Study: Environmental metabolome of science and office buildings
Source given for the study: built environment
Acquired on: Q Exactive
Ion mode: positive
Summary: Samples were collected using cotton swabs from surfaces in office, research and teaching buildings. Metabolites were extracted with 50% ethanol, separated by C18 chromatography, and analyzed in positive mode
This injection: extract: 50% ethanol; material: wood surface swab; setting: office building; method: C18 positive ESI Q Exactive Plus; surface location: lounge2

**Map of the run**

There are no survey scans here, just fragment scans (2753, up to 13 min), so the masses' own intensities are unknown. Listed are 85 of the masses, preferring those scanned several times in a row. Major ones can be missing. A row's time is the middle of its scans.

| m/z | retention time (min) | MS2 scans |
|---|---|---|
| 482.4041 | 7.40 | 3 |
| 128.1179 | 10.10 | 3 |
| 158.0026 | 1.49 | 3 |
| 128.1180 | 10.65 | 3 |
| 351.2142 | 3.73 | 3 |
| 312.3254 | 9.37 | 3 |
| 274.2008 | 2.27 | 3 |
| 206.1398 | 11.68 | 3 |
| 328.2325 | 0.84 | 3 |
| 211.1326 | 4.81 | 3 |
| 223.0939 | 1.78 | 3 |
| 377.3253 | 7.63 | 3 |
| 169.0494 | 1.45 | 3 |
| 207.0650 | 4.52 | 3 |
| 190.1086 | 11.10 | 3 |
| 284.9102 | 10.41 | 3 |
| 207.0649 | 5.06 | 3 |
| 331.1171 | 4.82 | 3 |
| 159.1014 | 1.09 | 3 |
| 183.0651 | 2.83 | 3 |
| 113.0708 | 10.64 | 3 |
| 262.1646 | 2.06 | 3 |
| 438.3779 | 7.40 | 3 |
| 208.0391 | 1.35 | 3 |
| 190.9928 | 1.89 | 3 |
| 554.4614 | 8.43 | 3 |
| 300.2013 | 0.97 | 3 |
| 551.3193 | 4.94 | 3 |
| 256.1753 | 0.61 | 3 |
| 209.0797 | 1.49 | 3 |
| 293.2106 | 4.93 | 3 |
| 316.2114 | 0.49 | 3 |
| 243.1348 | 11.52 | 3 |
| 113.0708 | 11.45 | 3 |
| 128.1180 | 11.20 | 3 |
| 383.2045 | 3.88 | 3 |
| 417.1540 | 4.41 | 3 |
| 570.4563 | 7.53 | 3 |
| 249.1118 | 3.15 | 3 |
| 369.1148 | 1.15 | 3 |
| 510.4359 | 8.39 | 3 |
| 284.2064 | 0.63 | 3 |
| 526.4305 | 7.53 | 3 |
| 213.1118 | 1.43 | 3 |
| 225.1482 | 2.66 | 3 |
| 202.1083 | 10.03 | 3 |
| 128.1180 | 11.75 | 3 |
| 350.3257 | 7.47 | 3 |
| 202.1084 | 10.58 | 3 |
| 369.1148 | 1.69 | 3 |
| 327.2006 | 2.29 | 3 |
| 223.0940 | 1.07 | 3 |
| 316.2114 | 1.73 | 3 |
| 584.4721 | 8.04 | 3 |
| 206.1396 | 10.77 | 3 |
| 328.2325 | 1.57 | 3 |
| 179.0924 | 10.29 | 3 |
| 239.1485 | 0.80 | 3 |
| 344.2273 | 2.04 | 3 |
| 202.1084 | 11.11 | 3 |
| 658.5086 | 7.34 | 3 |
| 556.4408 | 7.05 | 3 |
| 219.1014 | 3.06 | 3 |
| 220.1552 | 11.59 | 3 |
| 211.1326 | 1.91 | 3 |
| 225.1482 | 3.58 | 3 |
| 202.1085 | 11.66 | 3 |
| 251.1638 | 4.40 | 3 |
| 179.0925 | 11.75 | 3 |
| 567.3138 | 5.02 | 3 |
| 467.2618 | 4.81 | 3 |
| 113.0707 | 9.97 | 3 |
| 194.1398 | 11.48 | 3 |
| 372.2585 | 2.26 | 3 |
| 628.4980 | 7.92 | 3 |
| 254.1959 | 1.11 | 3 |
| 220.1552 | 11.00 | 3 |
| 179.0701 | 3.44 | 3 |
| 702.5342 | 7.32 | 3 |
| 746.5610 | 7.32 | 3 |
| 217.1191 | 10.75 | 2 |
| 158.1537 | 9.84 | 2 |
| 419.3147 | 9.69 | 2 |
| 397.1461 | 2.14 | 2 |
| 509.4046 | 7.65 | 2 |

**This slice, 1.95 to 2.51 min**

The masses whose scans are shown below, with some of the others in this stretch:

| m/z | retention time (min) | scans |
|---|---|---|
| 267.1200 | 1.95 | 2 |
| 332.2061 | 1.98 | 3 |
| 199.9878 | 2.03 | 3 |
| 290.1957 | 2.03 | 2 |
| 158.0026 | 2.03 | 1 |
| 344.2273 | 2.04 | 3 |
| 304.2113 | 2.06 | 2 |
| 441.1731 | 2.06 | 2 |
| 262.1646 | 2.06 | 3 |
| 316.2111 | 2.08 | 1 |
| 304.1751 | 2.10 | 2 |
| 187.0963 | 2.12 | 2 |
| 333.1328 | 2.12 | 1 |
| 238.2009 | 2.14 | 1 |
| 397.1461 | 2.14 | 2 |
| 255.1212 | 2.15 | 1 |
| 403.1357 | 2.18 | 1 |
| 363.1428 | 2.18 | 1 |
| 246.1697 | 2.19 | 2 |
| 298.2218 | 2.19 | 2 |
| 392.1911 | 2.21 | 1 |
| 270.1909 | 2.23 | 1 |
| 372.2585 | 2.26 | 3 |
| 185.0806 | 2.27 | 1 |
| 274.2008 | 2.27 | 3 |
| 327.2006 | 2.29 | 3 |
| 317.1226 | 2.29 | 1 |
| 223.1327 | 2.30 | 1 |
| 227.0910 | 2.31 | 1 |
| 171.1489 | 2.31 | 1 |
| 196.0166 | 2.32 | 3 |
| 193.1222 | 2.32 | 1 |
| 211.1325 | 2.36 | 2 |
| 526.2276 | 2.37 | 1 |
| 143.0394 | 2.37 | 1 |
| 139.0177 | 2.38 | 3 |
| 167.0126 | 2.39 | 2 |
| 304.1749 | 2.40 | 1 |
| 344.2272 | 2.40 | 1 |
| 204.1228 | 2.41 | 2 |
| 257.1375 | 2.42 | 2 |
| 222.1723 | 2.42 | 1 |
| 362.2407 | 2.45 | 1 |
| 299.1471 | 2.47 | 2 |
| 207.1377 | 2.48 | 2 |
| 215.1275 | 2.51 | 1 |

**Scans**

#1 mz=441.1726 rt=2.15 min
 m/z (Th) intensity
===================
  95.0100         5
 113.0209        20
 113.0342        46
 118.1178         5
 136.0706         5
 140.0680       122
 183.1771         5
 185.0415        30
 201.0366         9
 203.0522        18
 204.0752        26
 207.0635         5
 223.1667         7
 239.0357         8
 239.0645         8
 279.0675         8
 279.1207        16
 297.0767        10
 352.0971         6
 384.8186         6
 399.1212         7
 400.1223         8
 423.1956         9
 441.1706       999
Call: The ion is C19H30NaO10+. This scan alone may not settle the call.

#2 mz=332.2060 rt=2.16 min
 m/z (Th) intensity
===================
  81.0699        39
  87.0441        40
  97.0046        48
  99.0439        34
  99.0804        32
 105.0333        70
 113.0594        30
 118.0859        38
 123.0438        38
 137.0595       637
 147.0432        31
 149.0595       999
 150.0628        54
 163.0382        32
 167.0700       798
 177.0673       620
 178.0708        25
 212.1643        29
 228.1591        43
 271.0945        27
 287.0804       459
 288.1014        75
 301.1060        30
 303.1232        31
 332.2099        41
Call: C16H30NO6+; most likely C16H26O6 as [M+NH4]+. No structure assigned. This scan alone may not settle the call.
Peaks: 105.0333 = C7H5O+; 137.0595 = C8H9O2+; 149.0595 = C9H9O2+; 167.0700 = C9H11O3+; 228.1591 = C12H22NO3+; 332.2099 = precursor

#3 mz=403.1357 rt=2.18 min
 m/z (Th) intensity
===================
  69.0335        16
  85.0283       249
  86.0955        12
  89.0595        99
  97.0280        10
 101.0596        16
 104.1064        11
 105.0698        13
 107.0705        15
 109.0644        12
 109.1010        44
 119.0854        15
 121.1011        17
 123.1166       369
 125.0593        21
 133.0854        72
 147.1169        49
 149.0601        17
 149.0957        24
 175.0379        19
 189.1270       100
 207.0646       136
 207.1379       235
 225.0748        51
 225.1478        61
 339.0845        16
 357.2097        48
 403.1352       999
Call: Ion formula probably C19H24NaO8+. This scan alone may not settle the call.
Peaks: 69.0335 = C4H5O+; 85.0283 = C4H5O2+; 89.0595 = C4H9O2+; 101.0596 = C5H9O2+; 107.0705 = C4H11O3+; 109.1010 = C8H13+; 119.0854 = C9H11+; 121.1011 = C9H13+; 123.1166 = C9H15+; 125.0593 = C7H9O2+; 133.0854 = C6H13O3+; 147.1169 = C11H15+; 149.0601 = C9H9O2+; 149.0957 = C10H13O+; 175.0379 = C10H7O3+; 189.1270 = C13H17O+; 207.0646 = C11H11O4+; 207.1379 = C13H19O2+; 225.0748 = C11H13O5+; 225.1478 = C13H21O3+; 403.1352 = precursor

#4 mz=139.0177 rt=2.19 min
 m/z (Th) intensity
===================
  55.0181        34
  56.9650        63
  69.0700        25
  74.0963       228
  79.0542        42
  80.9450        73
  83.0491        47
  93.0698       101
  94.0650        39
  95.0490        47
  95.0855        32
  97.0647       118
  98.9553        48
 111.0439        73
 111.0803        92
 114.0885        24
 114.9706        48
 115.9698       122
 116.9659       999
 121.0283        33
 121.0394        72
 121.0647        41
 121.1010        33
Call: Unknown.

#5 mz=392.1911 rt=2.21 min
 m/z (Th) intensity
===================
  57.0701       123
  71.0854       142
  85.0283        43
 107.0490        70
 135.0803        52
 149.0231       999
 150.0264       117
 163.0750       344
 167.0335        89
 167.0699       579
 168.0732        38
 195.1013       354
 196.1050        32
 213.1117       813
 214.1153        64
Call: [M+NH4]+ of C17H26O9; a weak lead is Dihydrosyringin, COc1cc(CCCO)cc(OC)c1OC1OC(CO)C(O)C(O)C1O or something close to it. Likely class: Organooxygen compounds.
Peaks: 57.0701 = C4H9+; 71.0854 = C5H11+; 85.0283 = C4H5O2+; 107.0490 = C7H7O+; 135.0803 = C9H11O+; 149.0231 = C8H5O3+; 163.0750 = C10H11O2+; 167.0335 = C8H7O4+; 167.0699 = C9H11O3+; 195.1013 = C11H15O3+; 213.1117 = C11H17O4+

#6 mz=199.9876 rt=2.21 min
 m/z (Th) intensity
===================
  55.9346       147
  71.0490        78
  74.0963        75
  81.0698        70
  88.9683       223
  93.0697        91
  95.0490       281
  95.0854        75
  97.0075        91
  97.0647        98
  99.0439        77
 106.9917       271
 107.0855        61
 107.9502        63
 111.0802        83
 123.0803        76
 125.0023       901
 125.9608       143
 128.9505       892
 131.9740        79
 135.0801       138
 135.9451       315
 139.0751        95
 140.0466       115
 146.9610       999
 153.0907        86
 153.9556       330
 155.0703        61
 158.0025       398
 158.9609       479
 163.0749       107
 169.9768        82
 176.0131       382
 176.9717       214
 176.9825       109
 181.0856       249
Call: Reads as iron adduct ion (FeC5H8N2O3+).

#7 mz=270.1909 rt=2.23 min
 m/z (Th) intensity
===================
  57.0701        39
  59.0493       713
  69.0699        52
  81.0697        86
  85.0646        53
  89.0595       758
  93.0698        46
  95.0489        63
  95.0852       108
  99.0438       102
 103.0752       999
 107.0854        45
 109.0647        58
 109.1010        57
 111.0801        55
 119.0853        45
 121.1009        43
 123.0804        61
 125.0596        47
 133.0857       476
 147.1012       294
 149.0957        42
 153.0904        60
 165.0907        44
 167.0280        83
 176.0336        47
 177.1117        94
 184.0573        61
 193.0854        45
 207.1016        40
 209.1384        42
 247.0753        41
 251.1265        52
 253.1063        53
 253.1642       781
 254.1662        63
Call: [M+NH4]+ of C11H24O6, probably 2,5,8,11,14-Pentaoxahexadecan-16-ol, COCCOCCOCCOCCOCCO.
Peaks: 59.0493 = C3H7O+; 69.0699 = C5H9+; 81.0697 = C6H9+; 85.0646 = C5H9O+; 89.0595 = C4H9O2+; 93.0698 = C7H9+; 95.0489 = C6H7O+; 95.0852 = C7H11+; 99.0438 = C5H7O2+; 103.0752 = C5H11O2+ from *CCOCCOC; 107.0854 = C8H11+; 109.0647 = C7H9O+; 109.1010 = C8H13+; 111.0801 = C7H11O+; 119.0853 = C9H11+; 121.1009 = C9H13+; 123.0804 = C8H11O+; 125.0596 = C7H9O2+; 133.0857 = C6H13O3+; 147.1012 = C7H15O3+ from *CCOCCOCCOC; 153.0904 = C9H13O2+; 177.1117 = C8H17O4+; 209.1384 = C9H21O5+ loss of C2H7NO; 253.1642 = C11H25O6+ loss of NH3
Chance of each structure for C11H24O6 [M+NH4]+: 2,5,8,11,14-Pentaoxahexadecan-16-ol, COCCOCCOCCOCCOCCO, p=0.86; other, p=0.14

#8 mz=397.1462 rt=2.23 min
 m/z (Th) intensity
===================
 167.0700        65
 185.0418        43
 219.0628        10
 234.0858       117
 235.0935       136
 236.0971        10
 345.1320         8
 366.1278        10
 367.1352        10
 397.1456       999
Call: Elutes with scan 5, and together they fit one molecule, C17H26O9, as [M+NH4]+ there and [M+Na]+ here. [M+Na]+ of C17H26O9; a weak lead is Dihydrosyringin, COc1cc(CCCO)cc(OC)c1OC1OC(CO)C(O)C(O)C1O or something close to it.
Peaks: 167.0700 = C9H11O3+; 185.0418 = C6H10NaO5+; 219.0628 = C10H12NaO4+; 234.0858 = C11H15NaO4+•; 235.0935 = C11H16NaO4+; 367.1352 = C16H24NaO8+ loss of CH2O; 397.1456 = precursor
Chance of each structure for C17H26O9 [M+Na]+: Dihydrosyringin, COc1cc(CCCO)cc(OC)c1OC1OC(CO)C(O)C(O)C1O, p=0.41; other, p=0.59

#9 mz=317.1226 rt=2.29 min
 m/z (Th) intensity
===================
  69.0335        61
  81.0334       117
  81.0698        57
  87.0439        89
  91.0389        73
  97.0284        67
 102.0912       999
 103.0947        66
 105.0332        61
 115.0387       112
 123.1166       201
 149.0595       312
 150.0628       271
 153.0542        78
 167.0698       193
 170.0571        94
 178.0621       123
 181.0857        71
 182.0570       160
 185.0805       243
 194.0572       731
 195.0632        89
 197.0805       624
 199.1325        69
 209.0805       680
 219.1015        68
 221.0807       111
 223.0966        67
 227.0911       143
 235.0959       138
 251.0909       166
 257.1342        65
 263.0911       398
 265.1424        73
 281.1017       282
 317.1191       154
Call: C14H21O8+; most likely C14H20O8 as [M+H]+. No structure assigned.
Peaks: 69.0335 = C4H5O+; 81.0334 = C5H5O+; 81.0698 = C6H9+; 87.0439 = C4H7O2+; 91.0389 = C3H7O3+; 97.0284 = C5H5O2+; 105.0332 = C7H5O+; 115.0387 = C5H7O3+; 123.1166 = C9H15+; 149.0595 = C9H9O2+; 153.0542 = C8H9O3+; 167.0698 = C9H11O3+; 178.0621 = C10H10O3+•; 181.0857 = C10H13O3+; 182.0570 = C9H10O4+•; 185.0805 = C9H13O4+; 194.0572 = C10H10O4+•; 197.0805 = C10H13O4+; 199.1325 = C11H19O3+; 209.0805 = C11H13O4+; 219.1015 = C13H15O3+; 221.0807 = C12H13O4+; 223.0966 = C12H15O4+ loss of C2H6O4; 227.0911 = C11H15O5+ loss of C3H6O3; 235.0959 = C13H15O4+; 251.0909 = C13H15O5+; 263.0911 = C14H15O5+ loss of 3 H2O; 281.1017 = C14H17O6+ loss of 2 H2O; 317.1191 = precursor

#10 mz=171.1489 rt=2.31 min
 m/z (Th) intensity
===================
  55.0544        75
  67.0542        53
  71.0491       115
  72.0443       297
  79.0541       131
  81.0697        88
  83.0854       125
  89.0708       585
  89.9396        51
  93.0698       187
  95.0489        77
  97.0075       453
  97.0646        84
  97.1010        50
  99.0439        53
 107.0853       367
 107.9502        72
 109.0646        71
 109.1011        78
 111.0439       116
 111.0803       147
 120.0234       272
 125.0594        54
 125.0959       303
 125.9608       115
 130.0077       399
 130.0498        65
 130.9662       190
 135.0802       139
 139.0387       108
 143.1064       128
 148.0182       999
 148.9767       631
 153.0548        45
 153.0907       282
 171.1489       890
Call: Ion formula probably C9H19N2O+. This scan alone may not settle the call. Much of the strong signal is not assigned to this ion.

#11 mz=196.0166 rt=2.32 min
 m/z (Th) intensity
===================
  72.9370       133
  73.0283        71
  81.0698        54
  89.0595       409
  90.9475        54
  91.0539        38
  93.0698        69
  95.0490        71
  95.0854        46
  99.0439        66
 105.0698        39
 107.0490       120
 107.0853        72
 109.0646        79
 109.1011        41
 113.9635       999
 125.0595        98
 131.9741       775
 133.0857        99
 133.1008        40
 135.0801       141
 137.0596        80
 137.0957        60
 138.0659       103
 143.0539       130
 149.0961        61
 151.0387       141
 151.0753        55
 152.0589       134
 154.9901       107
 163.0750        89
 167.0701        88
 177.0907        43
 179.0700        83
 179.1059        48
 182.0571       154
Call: Reads as iron adduct ion (FeC6H10N3O+).

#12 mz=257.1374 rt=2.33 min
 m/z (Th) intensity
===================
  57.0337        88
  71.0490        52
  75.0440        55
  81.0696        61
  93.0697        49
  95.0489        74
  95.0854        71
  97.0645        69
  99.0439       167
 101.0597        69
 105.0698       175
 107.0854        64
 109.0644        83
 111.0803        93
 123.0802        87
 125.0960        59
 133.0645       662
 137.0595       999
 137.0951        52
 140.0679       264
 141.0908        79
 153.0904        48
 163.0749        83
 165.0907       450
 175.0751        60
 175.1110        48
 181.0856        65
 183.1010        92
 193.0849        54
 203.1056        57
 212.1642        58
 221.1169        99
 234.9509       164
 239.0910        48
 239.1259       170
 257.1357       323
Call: Ion formula probably C13H21O5+.
Peaks: 57.0337 = C3H5O+; 71.0490 = C4H7O+; 75.0440 = C3H7O2+; 81.0696 = C6H9+; 93.0697 = C7H9+; 95.0489 = C6H7O+; 95.0854 = C7H11+; 97.0645 = C6H9O+; 99.0439 = C5H7O2+; 101.0597 = C5H9O2+; 105.0698 = C8H9+; 107.0854 = C8H11+; 109.0644 = C7H9O+; 111.0803 = C7H11O+; 123.0802 = C8H11O+; 125.0960 = C8H13O+; 133.0645 = C9H9O+; 137.0595 = C8H9O2+; 137.0951 = C9H13O+; 141.0908 = C8H13O2+; 153.0904 = C9H13O2+; 163.0749 = C10H11O2+; 165.0907 = C10H13O2+ loss of C3H8O3; 175.0751 = C11H11O2+; 175.1110 = C12H15O+; 181.0856 = C10H13O3+ loss of C3H8O2; 183.1010 = C10H15O3+ loss of C3H6O2; 193.0849 = C11H13O3+; 203.1056 = C13H15O2+ loss of 3 H2O; 221.1169 = C13H17O3+ loss of 2 H2O; 257.1357 = precursor
Chance of each structure for C13H20O5 [M+H]+: 2-[4-(3-Hydroxypropyl)-2-methoxyphenoxy]-1,3-propanediol, COc1cc(CCCO)ccc1OC(CO)CO, p=0.42; other, p=0.58

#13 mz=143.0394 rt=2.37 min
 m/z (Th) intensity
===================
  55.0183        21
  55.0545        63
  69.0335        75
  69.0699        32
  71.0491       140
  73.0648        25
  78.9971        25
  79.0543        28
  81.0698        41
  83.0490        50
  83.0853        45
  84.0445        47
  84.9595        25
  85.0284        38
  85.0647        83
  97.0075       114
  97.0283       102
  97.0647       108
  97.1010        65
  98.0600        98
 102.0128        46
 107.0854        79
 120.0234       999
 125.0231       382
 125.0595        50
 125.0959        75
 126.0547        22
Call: Fragments with one fitting formula: 98.0600 C5H8NO+, 97.0647 C6H9O+, 83.0490 C5H7O+, 71.0491 C4H7O+, 69.0335 C4H5O+.

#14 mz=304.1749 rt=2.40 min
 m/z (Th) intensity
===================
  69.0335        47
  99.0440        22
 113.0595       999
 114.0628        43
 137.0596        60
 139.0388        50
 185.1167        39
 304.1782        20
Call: [M+NH4]+ of C14H22O6; best candidate, uncertain: C=C(C)C(=O)OCCOCCOCCOC(=O)C(=C)C.
Peaks: 69.0335 = C4H5O+; 113.0595 = C6H9O2+; 137.0596 = C8H9O2+; 139.0388 = C7H7O3+; 304.1782 = precursor
Chance of each structure for C14H22O6 [M+NH4]+: C=C(C)C(=O)OCCOCCOCCOC(=O)C(=C)C, p=0.66; 9,10-dihydro-(6R,11R,12R,14R)-colletodiol, CC1CC(O)C(O)CCC(=O)OC(C)CC=CC(=O)O1, p=0.03; 8-[2-(2-methylprop-2-enoyloxy)ethoxy]-8-oxooctanoic acid, C=C(C)C(=O)OCCOC(=O)CCCCCCC(=O)O, p=0.03; other, p=0.28

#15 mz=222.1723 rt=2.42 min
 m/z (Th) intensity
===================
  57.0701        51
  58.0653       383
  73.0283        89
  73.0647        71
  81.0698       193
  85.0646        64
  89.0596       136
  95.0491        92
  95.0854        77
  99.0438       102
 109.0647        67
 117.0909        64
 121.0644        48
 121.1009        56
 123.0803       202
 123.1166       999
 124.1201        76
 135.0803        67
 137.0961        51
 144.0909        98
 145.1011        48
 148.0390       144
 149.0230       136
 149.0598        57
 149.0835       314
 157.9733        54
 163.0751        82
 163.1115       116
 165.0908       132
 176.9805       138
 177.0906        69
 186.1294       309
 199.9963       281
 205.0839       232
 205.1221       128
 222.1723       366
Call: Fragments with one fitting formula: 163.1115 C11H15O+, 58.0653 C3H8N+, 57.0701 C4H9+.

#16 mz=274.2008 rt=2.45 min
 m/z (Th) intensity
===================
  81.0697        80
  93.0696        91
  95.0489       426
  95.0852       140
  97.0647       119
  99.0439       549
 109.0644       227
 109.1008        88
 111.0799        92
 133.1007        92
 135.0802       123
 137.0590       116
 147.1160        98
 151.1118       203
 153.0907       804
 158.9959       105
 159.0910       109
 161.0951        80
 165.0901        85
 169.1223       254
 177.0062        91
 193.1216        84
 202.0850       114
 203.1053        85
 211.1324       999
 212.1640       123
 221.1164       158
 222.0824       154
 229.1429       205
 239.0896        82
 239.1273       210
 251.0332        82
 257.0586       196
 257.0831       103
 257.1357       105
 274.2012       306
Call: C14H28NO4+; most likely C14H24O4 as [M+NH4]+. No structure assigned.
Peaks: 81.0697 = C6H9+; 93.0696 = C7H9+; 95.0489 = C6H7O+; 95.0852 = C7H11+; 97.0647 = C6H9O+; 99.0439 = C5H7O2+; 109.0644 = C7H9O+; 109.1008 = C8H13+; 111.0799 = C7H11O+; 133.1007 = C10H13+; 135.0802 = C9H11O+; 137.0590 = C8H9O2+; 147.1160 = C11H15+; 161.0951 = C11H13O+; 169.1223 = C10H17O2+; 193.1216 = C12H17O2+; 211.1324 = C12H19O3+; 212.1640 = C12H22NO2+ loss of C2H6O2; 229.1429 = C12H21O4+ loss of C2H7N; 274.2012 = precursor

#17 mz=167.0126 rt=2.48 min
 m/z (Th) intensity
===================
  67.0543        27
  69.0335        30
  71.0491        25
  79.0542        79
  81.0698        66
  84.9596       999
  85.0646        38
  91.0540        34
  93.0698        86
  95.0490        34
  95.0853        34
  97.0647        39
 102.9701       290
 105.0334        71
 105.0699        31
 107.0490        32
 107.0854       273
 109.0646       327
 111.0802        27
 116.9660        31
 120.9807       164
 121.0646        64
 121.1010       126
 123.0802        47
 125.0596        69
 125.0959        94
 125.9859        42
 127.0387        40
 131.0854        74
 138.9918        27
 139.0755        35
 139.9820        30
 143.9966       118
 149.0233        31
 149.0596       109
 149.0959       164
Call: Reads as calcium adduct ion (CaC5H7N2O2+).

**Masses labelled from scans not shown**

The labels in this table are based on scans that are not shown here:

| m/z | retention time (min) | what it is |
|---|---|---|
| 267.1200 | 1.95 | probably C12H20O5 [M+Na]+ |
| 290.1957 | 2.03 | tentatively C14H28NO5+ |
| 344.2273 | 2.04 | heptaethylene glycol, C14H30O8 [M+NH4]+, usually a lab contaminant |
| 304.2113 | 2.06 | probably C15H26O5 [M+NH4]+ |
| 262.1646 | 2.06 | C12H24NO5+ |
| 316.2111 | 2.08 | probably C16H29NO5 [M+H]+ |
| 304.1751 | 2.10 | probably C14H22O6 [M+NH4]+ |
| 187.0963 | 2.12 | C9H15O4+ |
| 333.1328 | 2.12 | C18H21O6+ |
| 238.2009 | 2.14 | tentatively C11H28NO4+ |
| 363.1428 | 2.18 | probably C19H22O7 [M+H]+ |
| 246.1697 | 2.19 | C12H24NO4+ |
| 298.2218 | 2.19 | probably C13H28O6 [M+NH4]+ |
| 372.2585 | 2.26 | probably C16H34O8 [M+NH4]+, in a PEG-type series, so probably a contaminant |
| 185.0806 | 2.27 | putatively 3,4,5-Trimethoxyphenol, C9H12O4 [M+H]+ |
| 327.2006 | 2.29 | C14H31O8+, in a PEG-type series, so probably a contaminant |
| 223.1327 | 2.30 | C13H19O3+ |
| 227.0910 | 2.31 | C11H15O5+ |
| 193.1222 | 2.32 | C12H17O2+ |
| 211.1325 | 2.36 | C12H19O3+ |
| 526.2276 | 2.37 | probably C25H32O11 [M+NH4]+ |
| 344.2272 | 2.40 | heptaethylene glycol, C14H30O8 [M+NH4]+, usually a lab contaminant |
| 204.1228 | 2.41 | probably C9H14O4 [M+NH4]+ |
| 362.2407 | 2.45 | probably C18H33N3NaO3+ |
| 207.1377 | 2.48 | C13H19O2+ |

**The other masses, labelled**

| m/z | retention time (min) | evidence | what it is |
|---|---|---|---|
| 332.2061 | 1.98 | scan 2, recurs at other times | probably C16H26O6 [M+NH4]+ (perhaps background, or a peak's tail) |
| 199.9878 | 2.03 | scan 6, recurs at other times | probably an iron adduct ion (perhaps background, or a peak's tail) |
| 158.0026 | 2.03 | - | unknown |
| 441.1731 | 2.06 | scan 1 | probably C19H30NaO10+ |
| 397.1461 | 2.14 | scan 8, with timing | probably [M+Na]+ of the molecule that gives 392.1911 (tentatively Dihydrosyringin or an isomer) |
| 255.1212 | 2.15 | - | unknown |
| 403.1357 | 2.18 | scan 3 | tentatively C19H24NaO8+ |
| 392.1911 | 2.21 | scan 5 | tentatively Dihydrosyringin or an isomer, C17H26O9 [M+NH4]+ |
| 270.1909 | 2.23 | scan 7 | likely 2,5,8,11,14-Pentaoxahexadecan-16-ol, C11H24O6 [M+NH4]+, usually a lab contaminant |
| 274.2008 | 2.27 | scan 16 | probably C14H24O4 [M+NH4]+ |
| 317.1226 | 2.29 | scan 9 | probably C14H20O8 [M+H]+ |
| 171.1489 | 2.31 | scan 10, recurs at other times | tentatively C9H19N2O+ (the spectrum may be mixed) (perhaps background, or a peak's tail) |
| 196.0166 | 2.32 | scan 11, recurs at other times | probably an iron adduct ion (perhaps background, or a peak's tail) |
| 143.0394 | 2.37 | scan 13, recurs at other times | unknown (perhaps background, or a peak's tail) |
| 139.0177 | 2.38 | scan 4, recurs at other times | unknown (perhaps background, or a peak's tail) |
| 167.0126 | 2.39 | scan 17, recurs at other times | probably a calcium adduct ion (perhaps background, or a peak's tail) |
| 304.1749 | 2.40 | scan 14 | tentatively C=C(C)C(=O)OCCOCCOCCOC(=O)C(=C)C, C14H22O6 [M+NH4]+, usually a lab contaminant |
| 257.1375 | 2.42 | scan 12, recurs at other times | tentatively C13H21O5+ (perhaps background, or a peak's tail) |
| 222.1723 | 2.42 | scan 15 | unknown |
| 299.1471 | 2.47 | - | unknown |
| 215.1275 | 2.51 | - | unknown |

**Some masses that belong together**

- At 2.21 min, 2 masses probably come from one molecule, tentatively Dihydrosyringin or an isomer (C17H26O9): 392.1911 [M+NH4]+ and 397.1461 [M+Na]+.